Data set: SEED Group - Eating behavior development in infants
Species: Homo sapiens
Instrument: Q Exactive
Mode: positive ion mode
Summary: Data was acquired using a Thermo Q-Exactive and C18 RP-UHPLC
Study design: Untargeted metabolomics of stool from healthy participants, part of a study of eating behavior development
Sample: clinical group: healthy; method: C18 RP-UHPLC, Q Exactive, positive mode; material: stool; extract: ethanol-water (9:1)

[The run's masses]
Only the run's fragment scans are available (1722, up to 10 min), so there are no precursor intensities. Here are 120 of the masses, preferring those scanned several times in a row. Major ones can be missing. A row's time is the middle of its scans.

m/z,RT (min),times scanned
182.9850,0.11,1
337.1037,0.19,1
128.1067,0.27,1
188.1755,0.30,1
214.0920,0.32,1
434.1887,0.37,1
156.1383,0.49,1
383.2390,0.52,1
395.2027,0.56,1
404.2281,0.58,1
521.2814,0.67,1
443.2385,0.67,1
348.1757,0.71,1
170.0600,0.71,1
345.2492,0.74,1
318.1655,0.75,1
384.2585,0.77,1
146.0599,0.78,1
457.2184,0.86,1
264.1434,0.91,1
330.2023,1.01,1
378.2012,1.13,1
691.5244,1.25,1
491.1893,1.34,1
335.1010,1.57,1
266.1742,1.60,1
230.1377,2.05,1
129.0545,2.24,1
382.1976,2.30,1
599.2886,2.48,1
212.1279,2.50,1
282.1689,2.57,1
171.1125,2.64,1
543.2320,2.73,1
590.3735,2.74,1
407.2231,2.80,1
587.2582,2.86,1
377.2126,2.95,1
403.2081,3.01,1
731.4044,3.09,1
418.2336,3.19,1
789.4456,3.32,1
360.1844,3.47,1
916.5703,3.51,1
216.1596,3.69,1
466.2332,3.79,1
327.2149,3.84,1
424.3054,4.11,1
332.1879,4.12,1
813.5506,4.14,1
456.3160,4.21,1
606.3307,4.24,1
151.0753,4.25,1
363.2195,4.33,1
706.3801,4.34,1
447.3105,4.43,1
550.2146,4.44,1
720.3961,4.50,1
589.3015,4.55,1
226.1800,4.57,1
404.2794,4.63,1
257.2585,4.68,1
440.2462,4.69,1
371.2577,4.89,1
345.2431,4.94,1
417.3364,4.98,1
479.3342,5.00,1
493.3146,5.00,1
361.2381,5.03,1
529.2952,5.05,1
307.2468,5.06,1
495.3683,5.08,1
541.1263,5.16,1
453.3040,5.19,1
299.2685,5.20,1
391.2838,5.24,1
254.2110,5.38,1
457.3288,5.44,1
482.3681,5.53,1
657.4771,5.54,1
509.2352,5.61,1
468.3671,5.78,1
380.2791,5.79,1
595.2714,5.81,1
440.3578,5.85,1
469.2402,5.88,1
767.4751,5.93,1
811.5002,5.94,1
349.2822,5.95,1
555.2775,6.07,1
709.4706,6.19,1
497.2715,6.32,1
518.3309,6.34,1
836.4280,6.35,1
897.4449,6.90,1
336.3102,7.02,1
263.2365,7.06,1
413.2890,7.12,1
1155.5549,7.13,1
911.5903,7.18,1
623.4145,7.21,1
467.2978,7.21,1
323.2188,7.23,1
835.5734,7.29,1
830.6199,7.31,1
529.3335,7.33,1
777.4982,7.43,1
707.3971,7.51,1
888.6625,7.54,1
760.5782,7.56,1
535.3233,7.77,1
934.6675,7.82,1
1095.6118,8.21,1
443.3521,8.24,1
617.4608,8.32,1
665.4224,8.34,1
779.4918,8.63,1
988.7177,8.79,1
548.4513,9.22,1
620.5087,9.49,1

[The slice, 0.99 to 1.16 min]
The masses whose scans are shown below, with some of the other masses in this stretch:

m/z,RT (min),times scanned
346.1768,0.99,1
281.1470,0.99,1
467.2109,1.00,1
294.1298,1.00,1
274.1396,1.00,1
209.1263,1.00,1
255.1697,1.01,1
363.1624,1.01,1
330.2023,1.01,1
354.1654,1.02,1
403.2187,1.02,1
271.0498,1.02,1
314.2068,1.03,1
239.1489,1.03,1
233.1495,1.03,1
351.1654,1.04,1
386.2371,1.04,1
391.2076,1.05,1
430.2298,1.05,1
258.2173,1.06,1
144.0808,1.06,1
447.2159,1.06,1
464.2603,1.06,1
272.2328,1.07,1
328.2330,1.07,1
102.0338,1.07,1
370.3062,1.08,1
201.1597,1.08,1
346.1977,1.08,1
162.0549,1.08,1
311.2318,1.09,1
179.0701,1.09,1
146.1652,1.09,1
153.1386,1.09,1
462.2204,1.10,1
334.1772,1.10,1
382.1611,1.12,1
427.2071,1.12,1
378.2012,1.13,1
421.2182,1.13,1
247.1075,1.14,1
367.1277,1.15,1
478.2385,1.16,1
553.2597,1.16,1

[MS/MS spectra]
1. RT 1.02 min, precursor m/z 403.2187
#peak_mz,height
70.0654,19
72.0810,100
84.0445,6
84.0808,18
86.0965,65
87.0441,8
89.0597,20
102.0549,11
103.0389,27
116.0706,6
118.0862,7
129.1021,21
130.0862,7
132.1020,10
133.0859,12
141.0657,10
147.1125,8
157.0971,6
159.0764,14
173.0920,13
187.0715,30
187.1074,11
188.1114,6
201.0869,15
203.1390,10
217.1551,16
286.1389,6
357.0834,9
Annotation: Likely formula C17H30N4O7 ([M+H]+, ion C17H31N4O7+). Confidence 0.93. Likely class: Polypeptides.
Assigned peaks:
  m/z 70.0654 C4H8N+
  m/z 72.0810 C4H10N+
  m/z 84.0445 C4H6NO+
  m/z 84.0808 C5H10N+
  m/z 86.0965 C5H12N+
  m/z 87.0441 C4H7O2+
  m/z 89.0597 C4H9O2+
  m/z 102.0549 C4H8NO2+
  m/z 103.0389 C4H7O3+
  m/z 116.0706 C5H10NO2+
  m/z 118.0862 C5H12NO2+
  m/z 129.1021 C6H13N2O+
  m/z 130.0862 C6H12NO2+
  m/z 132.1020 C6H14NO2+
  m/z 141.0657 C6H9N2O2+
  m/z 147.1125 C6H15N2O2+
  m/z 157.0971 C7H13N2O2+
  m/z 159.0764 C6H11N2O3+
  m/z 173.0920 C7H13N2O3+
  m/z 187.0715 C7H11N2O4+
  m/z 187.1074 C8H15N2O3+
  m/z 201.0869 C8H13N2O4+
  m/z 203.1390 C9H19N2O3+
  m/z 217.1551 C10H21N2O3+ (loss of C7H10N2O4)
  m/z 286.1389 C12H20N3O5+ (loss of C5H11NO2)

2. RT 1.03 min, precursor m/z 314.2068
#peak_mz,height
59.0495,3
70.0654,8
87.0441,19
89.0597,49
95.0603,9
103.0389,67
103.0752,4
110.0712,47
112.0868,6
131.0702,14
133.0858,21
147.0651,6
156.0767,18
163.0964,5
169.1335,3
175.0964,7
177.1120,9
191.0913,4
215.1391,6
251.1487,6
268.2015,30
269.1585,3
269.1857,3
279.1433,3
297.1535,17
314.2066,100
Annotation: Tentative composition C15H28N3O4+. Confidence 0.50.
Assigned peaks:
  m/z 59.0495 C3H7O+
  m/z 70.0654 C4H8N+
  m/z 87.0441 C4H7O2+
  m/z 95.0603 C5H7N2+
  m/z 103.0389 C4H7O3+
  m/z 103.0752 C5H11O2+
  m/z 110.0712 C5H8N3+
  m/z 112.0868 C5H10N3+
  m/z 131.0702 C6H11O3+ (loss of C9H17N3O)
  m/z 147.0651 C6H11O4+ (loss of C9H17N3)
  m/z 156.0767 C6H10N3O2+ (loss of C9H18O2)
  m/z 163.0964 C7H15O4+ (loss of C8H13N3)
  m/z 169.1335 C9H17N2O+ (loss of C6H11NO3)
  m/z 175.0964 C8H15O4+ (loss of C7H13N3)
  m/z 215.1391 C10H19N2O3+ (loss of C5H9NO)
  m/z 268.2015 C14H26N3O2+ (loss of CH2O2)
  m/z 269.1857 C14H25N2O3+ (loss of CH3NO)
  m/z 314.2066 C15H28N3O4+ (precursor)

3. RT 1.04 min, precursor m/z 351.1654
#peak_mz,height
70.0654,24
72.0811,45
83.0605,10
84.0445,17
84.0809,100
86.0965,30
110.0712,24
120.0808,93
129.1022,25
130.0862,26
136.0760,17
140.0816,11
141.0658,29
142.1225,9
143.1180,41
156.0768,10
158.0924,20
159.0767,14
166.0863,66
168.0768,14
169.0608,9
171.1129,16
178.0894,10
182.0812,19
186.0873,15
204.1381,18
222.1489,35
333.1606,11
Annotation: Likely Gln-Gly-Phe, NC(=O)CCC(N)C(=O)NCC(=O)NC(Cc1ccccc1)C(=O)O or a close isomer (C16H22N4O5, [M+H]+). Confidence 0.72. Likely class: Polypeptides.
Assigned peaks:
  m/z 70.0654 C4H8N+
  m/z 72.0811 C4H10N+
  m/z 83.0605 C4H7N2+
  m/z 84.0445 C4H6NO+
  m/z 84.0809 C5H10N+
  m/z 86.0965 C5H12N+
  m/z 110.0712 C5H8N3+
  m/z 120.0808 C8H10N+
  m/z 129.1022 C6H13N2O+
  m/z 130.0862 C6H12NO2+
  m/z 136.0760 C8H10NO+
  m/z 140.0816 C6H10N3O+
  m/z 141.0658 C6H9N2O2+
  m/z 142.1225 C8H16NO+
  m/z 143.1180 C7H15N2O+
  m/z 156.0768 C6H10N3O2+ (loss of C10H13NO3)
  m/z 158.0924 C6H12N3O2+ (loss of C10H11NO3)
  m/z 159.0767 C6H11N2O3+ (loss of C10H12N2O2)
  m/z 166.0863 C9H12NO2+ (loss of C7H11N3O3)
  m/z 168.0768 C7H10N3O2+ (loss of C9H13NO3)
  m/z 169.0608 C7H9N2O3+ (loss of C9H14N2O2)
  m/z 171.1129 C8H15N2O2+ (loss of C8H8N2O3)
  m/z 182.0812 C9H12NO3+ (loss of C7H11N3O2)
  m/z 186.0873 C7H12N3O3+ (loss of C9H11NO2)
  m/z 204.1381 C13H18NO+ (loss of C3H5N3O4)
  m/z 222.1489 C13H20NO2+ (loss of C3H3N3O3)

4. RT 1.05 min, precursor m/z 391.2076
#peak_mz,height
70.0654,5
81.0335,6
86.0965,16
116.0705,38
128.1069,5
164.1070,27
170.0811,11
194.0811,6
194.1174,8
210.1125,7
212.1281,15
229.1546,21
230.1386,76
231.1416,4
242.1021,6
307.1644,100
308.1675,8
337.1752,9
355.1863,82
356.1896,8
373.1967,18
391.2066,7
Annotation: Likely formula C17H30N2O8 ([M+H]+, ion C17H31N2O8+). Confidence 0.99.
Structure candidates for C17H30N2O8 [M+H]+, most likely first:
  CC(C)CC(NCC(=O)C(O)C(O)C(O)CO)C(=O)N1CCCC1C(=O)O (in silico) (15%)
  other (85%)
Assigned peaks:
  m/z 70.0654 C4H8N+
  m/z 81.0335 C5H5O+
  m/z 86.0965 C5H12N+
  m/z 116.0705 C5H10NO2+
  m/z 128.1069 C7H14NO+
  m/z 164.1070 C10H14NO+
  m/z 170.0811 C8H12NO3+
  m/z 194.0811 C10H12NO3+
  m/z 194.1174 C11H16NO2+ (loss of C6H15NO6)
  m/z 210.1125 C11H16NO3+ (loss of C6H15NO5)
  m/z 212.1281 C11H18NO3+ (loss of C6H13NO5)
  m/z 229.1546 C11H21N2O3+ (loss of C6H10O5)
  m/z 230.1386 C11H20NO4+ (loss of C6H11NO4)
  m/z 242.1021 C11H16NO5+ (loss of C6H15NO3)
  m/z 307.1644 C16H23N2O4+
  m/z 337.1752 C17H25N2O5+ (loss of 3 H2O)
  m/z 355.1863 C17H27N2O6+ (loss of 2 H2O)
  m/z 373.1967 C17H29N2O7+ (loss of H2O)
  m/z 391.2066 C17H31N2O8+ (precursor)

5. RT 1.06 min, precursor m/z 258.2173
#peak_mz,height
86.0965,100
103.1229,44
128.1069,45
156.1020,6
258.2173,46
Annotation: Likely formula C13H27N3O2 ([M+H]+, ion C13H28N3O2+). Confidence 0.98.
Structure candidates for C13H27N3O2 [M+H]+, most likely first:
  CCC(C)C(NC(C)=O)C(=O)NCCCCCN (in silico) (9%)
  CC(=O)NC(CC(C)C)C(=O)NCCCCCN (in silico) (5%)
  other (86%)
Assigned peaks:
  m/z 86.0965 C5H12N+ (loss of C8H16N2O2)
  m/z 103.1229 C5H15N2+ (loss of C8H13NO2)
  m/z 128.1069 C7H14NO+ (loss of C6H14N2O)
  m/z 156.1020 C8H14NO2+ (loss of C5H14N2)
  m/z 258.2173 C13H28N3O2+ (precursor)

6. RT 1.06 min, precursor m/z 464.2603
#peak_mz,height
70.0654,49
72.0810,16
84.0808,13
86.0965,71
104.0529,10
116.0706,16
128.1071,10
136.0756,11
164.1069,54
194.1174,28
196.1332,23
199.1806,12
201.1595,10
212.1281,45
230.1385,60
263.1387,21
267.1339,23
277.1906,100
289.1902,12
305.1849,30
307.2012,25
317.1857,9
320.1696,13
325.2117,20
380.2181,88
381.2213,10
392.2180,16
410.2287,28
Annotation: Likely formula C20H37N3O9 ([M+H]+, ion C20H38N3O9+). Confidence 0.94.
Structure candidates for C20H37N3O9 [M+H]+, most likely first:
  CC(C)CC(NCC(=O)C(O)C(O)C(O)CO)C(=O)NC(CC(C)C)C(=O)NCC(=O)O (in silico) (11%)
  other (89%)
Assigned peaks:
  m/z 70.0654 C4H8N+
  m/z 72.0810 C4H10N+
  m/z 84.0808 C5H10N+
  m/z 86.0965 C5H12N+
  m/z 116.0706 C5H10NO2+
  m/z 128.1071 C7H14NO+
  m/z 136.0756 C8H10NO+
  m/z 164.1069 C10H14NO+
  m/z 194.1174 C11H16NO2+
  m/z 196.1332 C11H18NO2+
  m/z 199.1806 C11H23N2O+
  m/z 201.1595 C10H21N2O2+
  m/z 212.1281 C11H18NO3+
  m/z 230.1385 C11H20NO4+
  m/z 289.1902 C17H25N2O2+
  m/z 305.1849 C17H25N2O3+
  m/z 307.2012 C17H27N2O3+
  m/z 317.1857 C18H25N2O3+
  m/z 320.1696 C14H26NO7+ (loss of C6H12N2O2)
  m/z 325.2117 C17H29N2O4+ (loss of C3H9NO5)
  m/z 380.2181 C19H30N3O5+
  m/z 392.2180 C20H30N3O5+
  m/z 410.2287 C20H32N3O6+ (loss of 3 H2O)

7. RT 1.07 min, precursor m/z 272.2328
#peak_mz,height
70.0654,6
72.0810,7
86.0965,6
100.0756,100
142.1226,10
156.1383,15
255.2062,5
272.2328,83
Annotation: Likely formula C14H29N3O2 ([M+H]+, ion C14H30N3O2+). Confidence 0.91.
Assigned peaks:
  m/z 70.0654 C4H8N+
  m/z 72.0810 C4H10N+
  m/z 86.0965 C5H12N+ (loss of C9H18N2O2)
  m/z 100.0756 C5H10NO+ (loss of C9H20N2O)
  m/z 142.1226 C8H16NO+ (loss of C6H14N2O)
  m/z 156.1383 C9H18NO+ (loss of C5H12N2O)
  m/z 255.2062 C14H27N2O2+ (loss of NH3)
  m/z 272.2328 C14H30N3O2+ (precursor)

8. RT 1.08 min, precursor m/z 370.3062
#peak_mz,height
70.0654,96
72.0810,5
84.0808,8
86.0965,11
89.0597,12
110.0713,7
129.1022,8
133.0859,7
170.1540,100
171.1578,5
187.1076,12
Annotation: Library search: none. Tentative formulas, best first: C20H40N3O3+, score 0.56. The first would be C20H39N3O3 as [M+H]+. Assuming C20H40N3O3+: assigned ions: 187.1076 C8H15N2O3+, 170.1540 C10H20NO+, 129.1022 C6H13N2O+, 110.0713 C5H8N3+, 86.0965 C5H12N+, 84.0808 C5H10N+, 72.0810 C4H10N+, 70.0654 C4H8N+.

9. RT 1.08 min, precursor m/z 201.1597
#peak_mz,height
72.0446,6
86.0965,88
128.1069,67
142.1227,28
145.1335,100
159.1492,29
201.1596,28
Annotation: C10H20N2O2, [M+H]+, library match (level 2). SMILES CCC(=O)NCCCCCNC(C)=O.
Assigned peaks:
  m/z 72.0446 C3H6NO+ (loss of C7H15NO)
  m/z 86.0965 C5H12N+ (loss of C5H9NO2)
  m/z 128.1069 C7H14NO+ (loss of C3H7NO)
  m/z 142.1227 C8H16NO+ (piece *CCCCCNC(=O)CC)
  m/z 145.1335 C7H17N2O+ (piece *NCCCCCNC(C)=O)
  m/z 159.1492 C8H19N2O+ (loss of C2H2O)
  m/z 201.1596 C10H21N2O2+ (precursor)

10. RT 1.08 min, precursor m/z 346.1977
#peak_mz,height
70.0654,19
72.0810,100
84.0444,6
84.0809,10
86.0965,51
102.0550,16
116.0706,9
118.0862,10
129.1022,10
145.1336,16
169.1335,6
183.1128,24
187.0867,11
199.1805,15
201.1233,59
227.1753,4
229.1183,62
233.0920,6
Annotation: Likely formula C15H27N3O6 ([M+H]+, ion C15H28N3O6+). Confidence 0.97.
Assigned peaks:
  m/z 70.0654 C4H8N+
  m/z 72.0810 C4H10N+
  m/z 84.0444 C4H6NO+
  m/z 84.0809 C5H10N+
  m/z 86.0965 C5H12N+
  m/z 102.0550 C4H8NO2+
  m/z 116.0706 C5H10NO2+
  m/z 118.0862 C5H12NO2+
  m/z 129.1022 C6H13N2O+
  m/z 145.1336 C7H17N2O+
  m/z 169.1335 C9H17N2O+ (loss of C6H11NO5)
  m/z 183.1128 C9H15N2O2+ (loss of C6H13NO4)
  m/z 187.0867 C11H11N2O+
  m/z 199.1805 C11H23N2O+ (loss of C4H5NO5)
  m/z 201.1233 C9H17N2O3+ (loss of C6H11NO3)
  m/z 227.1753 C12H23N2O2+ (loss of C3H5NO4)
  m/z 229.1183 C10H17N2O4+ (loss of C5H11NO2)
  m/z 233.0920 C12H13N2O3+

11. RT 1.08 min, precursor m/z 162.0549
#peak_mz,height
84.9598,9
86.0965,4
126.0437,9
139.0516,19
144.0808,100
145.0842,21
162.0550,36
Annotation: Tentative composition C9H8NO2+. Some main peaks are unassigned, so the spectrum may be mixed.

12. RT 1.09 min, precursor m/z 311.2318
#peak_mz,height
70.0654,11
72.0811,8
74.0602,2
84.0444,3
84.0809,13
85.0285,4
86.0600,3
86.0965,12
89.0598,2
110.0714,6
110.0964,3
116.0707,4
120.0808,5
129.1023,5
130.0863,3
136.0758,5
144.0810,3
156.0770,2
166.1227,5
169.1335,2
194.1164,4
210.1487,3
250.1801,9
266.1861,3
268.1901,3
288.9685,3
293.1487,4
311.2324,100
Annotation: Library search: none. Tentative formulas, best first: C17H31N2O3+, score 0.15. Fragments with one fitting formula: 169.1335 C9H17N2O+, 166.1227 C10H16NO+, 136.0758 C8H10NO+, 130.0863 C6H12NO2+, 129.1023 C6H13N2O+, 120.0808 C8H10N+, 116.0707 C5H10NO2+, 110.0964 C7H12N+, 110.0714 C5H8N3+, 89.0598 C4H9O2+, 86.0965 C5H12N+, 86.0600 C4H8NO+, 85.0285 C4H5O2+, 84.0809 C5H10N+, 84.0444 C4H6NO+, 74.0602 C3H8NO+, 72.0811 C4H10N+, 70.0654 C4H8N+. Often a marker: 136.0758 (tyrosine immonium), 120.0808 (phenylalanine immonium), 110.0714 (histidine immonium); isomers are possible.

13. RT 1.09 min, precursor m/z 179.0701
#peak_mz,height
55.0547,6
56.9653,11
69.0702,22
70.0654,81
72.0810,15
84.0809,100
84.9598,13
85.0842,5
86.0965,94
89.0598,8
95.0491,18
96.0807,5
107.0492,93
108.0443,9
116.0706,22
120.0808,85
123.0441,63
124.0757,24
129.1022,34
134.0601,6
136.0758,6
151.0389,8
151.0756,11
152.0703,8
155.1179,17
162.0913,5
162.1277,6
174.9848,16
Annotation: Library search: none. Formula: undetermined. Precursor loses CO to 151.0756. Fragments with one fitting formula: 123.0441 C7H7O2+, 116.0706 C5H10NO2+, 108.0443 C6H6NO+, 107.0492 C7H7O+, 95.0491 C6H7O+, 72.0810 C4H10N+, 70.0654 C4H8N+, 69.0702 C5H9+, 55.0547 C4H7+. Often a marker: 70.0654 (proline immonium); isomers are possible.

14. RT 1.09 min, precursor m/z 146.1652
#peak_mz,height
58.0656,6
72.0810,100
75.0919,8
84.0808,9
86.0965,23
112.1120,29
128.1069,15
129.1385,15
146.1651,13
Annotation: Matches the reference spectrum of spermidine. Formula C7H19N3, ion [M+H]+, structure NCCCCNCCCN.
Assigned peaks:
  m/z 58.0656 C3H8N+ (loss of C4H12N2)
  m/z 72.0810 C4H10N+ (piece *CCCCN)
  m/z 75.0919 C3H11N2+ (loss of C4H9N)
  m/z 129.1385 C7H17N2+ (loss of NH3)
  m/z 146.1651 C7H20N3+ (precursor)

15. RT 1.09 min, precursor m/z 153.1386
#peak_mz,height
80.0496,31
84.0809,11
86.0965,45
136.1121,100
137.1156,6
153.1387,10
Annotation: Ion formula C9H17N2+; adduct and structure open. Confidence 1.00.
Assigned peaks:
  m/z 80.0496 C5H6N+ (loss of C4H11N)
  m/z 84.0809 C5H10N+ (loss of C4H7N)
  m/z 86.0965 C5H12N+ (loss of C4H5N)
  m/z 136.1121 C9H14N+ (loss of NH3)
  m/z 153.1387 C9H17N2+ (precursor)

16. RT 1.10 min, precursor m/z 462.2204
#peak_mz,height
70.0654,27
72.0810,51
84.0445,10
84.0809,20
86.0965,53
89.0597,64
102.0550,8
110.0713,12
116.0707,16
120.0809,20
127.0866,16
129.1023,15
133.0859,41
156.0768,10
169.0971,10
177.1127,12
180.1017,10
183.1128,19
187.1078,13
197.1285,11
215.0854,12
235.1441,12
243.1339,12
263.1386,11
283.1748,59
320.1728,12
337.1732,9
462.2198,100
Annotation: Tentative composition C18H32N5O9+. A better scan would help confirm this. Confidence 0.64.
Assigned peaks:
  m/z 70.0654 C4H8N+
  m/z 72.0810 C4H10N+
  m/z 84.0445 C4H6NO+
  m/z 84.0809 C5H10N+
  m/z 86.0965 C5H12N+
  m/z 89.0597 C4H9O2+
  m/z 102.0550 C4H8NO2+
  m/z 110.0713 C5H8N3+
  m/z 116.0707 C5H10NO2+
  m/z 120.0809 C8H10N+
  m/z 127.0866 C6H11N2O+
  m/z 129.1023 C6H13N2O+
  m/z 156.0768 C6H10N3O2+
  m/z 169.0971 C8H13N2O2+
  m/z 180.1017 C10H14NO2+
  m/z 183.1128 C9H15N2O2+
  m/z 187.1078 C8H15N2O3+
  m/z 197.1285 C10H17N2O2+
  m/z 235.1441 C13H19N2O2+
  m/z 243.1339 C11H19N2O4+
  m/z 263.1386 C14H19N2O3+ (loss of C4H13N3O6)
  m/z 283.1748 C12H27O7+ (loss of C6H5N5O2)
  m/z 462.2198 C18H32N5O9+ (precursor)

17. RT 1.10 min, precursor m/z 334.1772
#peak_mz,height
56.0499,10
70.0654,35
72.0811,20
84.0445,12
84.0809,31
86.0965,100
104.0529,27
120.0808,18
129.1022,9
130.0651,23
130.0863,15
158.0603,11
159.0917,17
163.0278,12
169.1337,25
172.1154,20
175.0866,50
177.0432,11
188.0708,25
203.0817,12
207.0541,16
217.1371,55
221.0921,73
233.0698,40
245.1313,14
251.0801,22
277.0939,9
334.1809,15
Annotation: Likely formula C14H27N3O4S ([M+H]+, ion C14H28N3O4S+). Confidence 0.72.
Assigned peaks:
  m/z 56.0499 C3H6N+
  m/z 70.0654 C4H8N+
  m/z 72.0811 C4H10N+
  m/z 84.0445 C4H6NO+
  m/z 84.0809 C5H10N+
  m/z 86.0965 C5H12N+
  m/z 104.0529 C4H10NS+
  m/z 120.0808 C8H10N+
  m/z 129.1022 C6H13N2O+
  m/z 130.0651 C9H8N+
  m/z 130.0863 C6H12NO2+
  m/z 158.0603 C10H8NO+
  m/z 159.0917 C10H11N2+
  m/z 169.1337 C9H17N2O+ (loss of C5H11NO3S)
  m/z 172.1154 C9H18NS+ (loss of C5H10N2O4)
  m/z 175.0866 C10H11N2O+
  m/z 217.1371 C10H21N2OS+ (loss of C4H7NO3)
  m/z 245.1313 C11H21N2O2S+ (loss of C3H7NO2)
  m/z 334.1809 C14H28N3O4S+ (precursor)

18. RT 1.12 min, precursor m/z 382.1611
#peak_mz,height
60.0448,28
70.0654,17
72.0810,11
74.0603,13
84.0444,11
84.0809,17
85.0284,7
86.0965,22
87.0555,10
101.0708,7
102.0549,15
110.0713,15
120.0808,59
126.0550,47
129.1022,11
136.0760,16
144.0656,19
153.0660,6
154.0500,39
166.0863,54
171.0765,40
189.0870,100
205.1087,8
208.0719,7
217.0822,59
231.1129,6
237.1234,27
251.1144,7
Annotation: Likely formula C17H23N3O7 ([M+H]+, ion C17H24N3O7+). Confidence 0.99.
Structure candidates for C17H23N3O7 [M+H]+, most likely first:
  Ser-Glu-Phe, NC(CO)C(=O)NC(CCC(=O)O)C(=O)NC(Cc1ccccc1)C(=O)O (48%)
  other (52%)
Assigned peaks:
  m/z 60.0448 C2H6NO+
  m/z 70.0654 C4H8N+
  m/z 72.0810 C4H10N+
  m/z 74.0603 C3H8NO+
  m/z 84.0444 C4H6NO+
  m/z 84.0809 C5H10N+
  m/z 85.0284 C4H5O2+
  m/z 86.0965 C5H12N+
  m/z 87.0555 C3H7N2O+
  m/z 101.0708 C4H9N2O+
  m/z 102.0549 C4H8NO2+
  m/z 110.0713 C5H8N3+
  m/z 120.0808 C8H10N+
  m/z 126.0550 C6H8NO2+
  m/z 129.1022 C6H13N2O+
  m/z 136.0760 C8H10NO+
  m/z 144.0656 C6H10NO3+
  m/z 153.0660 C7H9N2O2+
  m/z 154.0500 C7H8NO3+
  m/z 166.0863 C9H12NO2+
  m/z 171.0765 C7H11N2O3+
  m/z 189.0870 C7H13N2O4+ (loss of C10H11NO3)
  m/z 208.0719 C9H10N3O3+ (loss of C8H14O4)
  m/z 217.0822 C8H13N2O5+ (loss of C9H11NO2)
  m/z 231.1129 C13H15N2O2+ (loss of C4H9NO5)
  m/z 237.1234 C12H17N2O3+ (loss of C5H7NO4)

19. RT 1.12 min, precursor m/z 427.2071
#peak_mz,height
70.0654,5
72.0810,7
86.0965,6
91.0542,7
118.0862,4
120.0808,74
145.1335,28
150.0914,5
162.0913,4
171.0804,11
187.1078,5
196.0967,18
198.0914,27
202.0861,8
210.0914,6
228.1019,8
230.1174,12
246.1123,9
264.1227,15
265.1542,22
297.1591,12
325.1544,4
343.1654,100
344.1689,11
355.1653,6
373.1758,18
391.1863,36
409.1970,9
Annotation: Likely formula C20H30N2O8 ([M+H]+, ion C20H31N2O8+). Confidence 0.99.
Structure candidates for C20H30N2O8 [M+H]+, most likely first:
  CC(C)C(NC(=O)C(Cc1ccccc1)NCC(=O)C(O)C(O)C(O)CO)C(=O)O (in silico) (13%)
  other (87%)
Assigned peaks:
  m/z 70.0654 C4H8N+
  m/z 72.0810 C4H10N+
  m/z 86.0965 C5H12N+
  m/z 91.0542 C7H7+
  m/z 118.0862 C5H12NO2+
  m/z 120.0808 C8H10N+
  m/z 145.1335 C7H17N2O+
  m/z 150.0914 C9H12NO+
  m/z 162.0913 C10H12NO+
  m/z 171.0804 C12H11O+
  m/z 187.1078 C8H15N2O3+
  m/z 196.0967 C10H14NO3+
  m/z 198.0914 C13H12NO+
  m/z 202.0861 C12H12NO2+
  m/z 210.0914 C14H12NO+
  m/z 228.1019 C14H14NO2+
  m/z 230.1174 C14H16NO2+ (loss of C6H15NO6)
  m/z 246.1123 C14H16NO3+ (loss of C6H15NO5)
  m/z 264.1227 C14H18NO4+ (loss of C6H13NO4)
  m/z 265.1542 C14H21N2O3+ (loss of C6H10O5)
  m/z 297.1591 C18H21N2O2+
  m/z 325.1544 C19H21N2O3+
  m/z 343.1654 C19H23N2O4+
  m/z 355.1653 C20H23N2O4+
  m/z 373.1758 C20H25N2O5+ (loss of 3 H2O)
  m/z 391.1863 C20H27N2O6+ (loss of 2 H2O)
  m/z 409.1970 C20H29N2O7+ (loss of H2O)

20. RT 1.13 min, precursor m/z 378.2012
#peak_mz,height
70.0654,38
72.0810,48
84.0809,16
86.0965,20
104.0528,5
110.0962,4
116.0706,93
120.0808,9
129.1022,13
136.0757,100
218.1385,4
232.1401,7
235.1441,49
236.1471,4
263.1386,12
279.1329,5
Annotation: Likely formula C19H27N3O5 ([M+H]+, ion C19H28N3O5+). Confidence 0.96. Likely class: Carboxylic acids and derivatives.
Structure candidates for C19H27N3O5 [M+H]+, most likely first:
  Val-Tyr-Pro, CC(C)C(N)C(=O)NC(Cc1ccc(O)cc1)C(=O)N1CCCC1C(=O)O (27%)
  Tyr-Val-Pro, CC(C)C(NC(=O)C(N)Cc1ccc(O)cc1)C(=O)N1CCCC1C(=O)O (20%)
  other (53%)
Assigned peaks:
  m/z 70.0654 C4H8N+
  m/z 72.0810 C4H10N+
  m/z 84.0809 C5H10N+
  m/z 86.0965 C5H12N+
  m/z 110.0962 C7H12N+
  m/z 116.0706 C5H10NO2+
  m/z 120.0808 C8H10N+
  m/z 129.1022 C6H13N2O+
  m/z 136.0757 C8H10NO+
  m/z 218.1385 C10H20NO4+ (loss of C9H8N2O)
  m/z 235.1441 C13H19N2O2+ (loss of C6H9NO3)
  m/z 263.1386 C14H19N2O3+ (loss of C5H9NO2)
  m/z 279.1329 C14H19N2O4+ (loss of C5H9NO)

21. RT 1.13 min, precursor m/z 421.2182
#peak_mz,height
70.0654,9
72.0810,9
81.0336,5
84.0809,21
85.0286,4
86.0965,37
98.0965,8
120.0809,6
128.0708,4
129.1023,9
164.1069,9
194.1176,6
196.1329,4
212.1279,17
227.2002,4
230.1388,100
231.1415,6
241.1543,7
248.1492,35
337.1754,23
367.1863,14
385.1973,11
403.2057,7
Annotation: Tentative composition C18H33N2O9+. Another ion of the same compound would help confirm this. Confidence 0.67.
Assigned peaks:
  m/z 70.0654 C4H8N+
  m/z 72.0810 C4H10N+
  m/z 81.0336 C5H5O+
  m/z 84.0809 C5H10N+
  m/z 85.0286 C4H5O2+
  m/z 86.0965 C5H12N+
  m/z 98.0965 C6H12N+
  m/z 120.0809 C8H10N+
  m/z 128.0708 C6H10NO2+
  m/z 129.1023 C6H13N2O+
  m/z 164.1069 C10H14NO+
  m/z 194.1176 C11H16NO2+
  m/z 196.1329 C11H18NO2+
  m/z 212.1279 C11H18NO3+
  m/z 227.2002 C14H27O2+ (loss of C4H6N2O7)
  m/z 230.1388 C11H20NO4+ (loss of C7H13NO5)
  m/z 241.1543 C12H21N2O3+ (loss of C6H12O6)
  m/z 248.1492 C11H22NO5+ (loss of C7H11NO4)
  m/z 337.1754 C17H25N2O5+
  m/z 367.1863 C18H27N2O6+ (loss of 3 H2O)
  m/z 385.1973 C18H29N2O7+ (loss of 2 H2O)
  m/z 403.2057 C18H31N2O8+ (loss of H2O)

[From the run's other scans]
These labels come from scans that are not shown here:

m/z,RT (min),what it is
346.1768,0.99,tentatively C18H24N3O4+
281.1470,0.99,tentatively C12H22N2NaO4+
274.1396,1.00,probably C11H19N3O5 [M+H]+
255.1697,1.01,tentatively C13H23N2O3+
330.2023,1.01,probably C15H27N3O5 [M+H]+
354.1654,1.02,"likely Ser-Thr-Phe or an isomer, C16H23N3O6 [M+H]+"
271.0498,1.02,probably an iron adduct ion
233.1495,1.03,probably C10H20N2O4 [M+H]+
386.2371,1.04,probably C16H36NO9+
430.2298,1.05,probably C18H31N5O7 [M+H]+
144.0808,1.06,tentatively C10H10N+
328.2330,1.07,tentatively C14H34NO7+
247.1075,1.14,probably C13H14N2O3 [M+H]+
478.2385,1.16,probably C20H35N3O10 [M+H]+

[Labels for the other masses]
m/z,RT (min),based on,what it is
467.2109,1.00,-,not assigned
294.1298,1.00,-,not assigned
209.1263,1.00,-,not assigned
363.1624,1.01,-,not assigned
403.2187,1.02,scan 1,probably C17H30N4O7 [M+H]+
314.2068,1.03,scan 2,tentatively C15H28N3O4+
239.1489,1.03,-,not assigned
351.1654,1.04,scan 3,"likely Gln-Gly-Phe or an isomer, C16H22N4O5 [M+H]+"
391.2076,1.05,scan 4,probably C17H30N2O8 [M+H]+
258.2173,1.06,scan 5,probably C13H27N3O2 [M+H]+
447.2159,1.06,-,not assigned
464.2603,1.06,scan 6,probably C20H37N3O9 [M+H]+
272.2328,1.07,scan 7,probably C14H29N3O2 [M+H]+
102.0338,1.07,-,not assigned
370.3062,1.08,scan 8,not assigned
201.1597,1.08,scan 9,"putatively CCC(=O)NCCCCCNC(C)=O, C10H20N2O2 [M+H]+"
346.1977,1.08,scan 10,probably C15H27N3O6 [M+H]+
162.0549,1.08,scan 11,tentatively C9H8NO2+ (the spectrum may be mixed)
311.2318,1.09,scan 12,not assigned
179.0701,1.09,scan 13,not assigned
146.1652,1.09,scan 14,"putatively spermidine, C7H19N3 [M+H]+"
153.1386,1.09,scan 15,C9H17N2+
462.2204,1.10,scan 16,tentatively C18H32N5O9+
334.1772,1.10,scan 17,probably C14H27N3O4S [M+H]+
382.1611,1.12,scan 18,probably C17H23N3O7 [M+H]+
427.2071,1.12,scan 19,probably C20H30N2O8 [M+H]+
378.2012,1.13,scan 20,probably C19H27N3O5 [M+H]+
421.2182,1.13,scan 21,tentatively C18H33N2O9+
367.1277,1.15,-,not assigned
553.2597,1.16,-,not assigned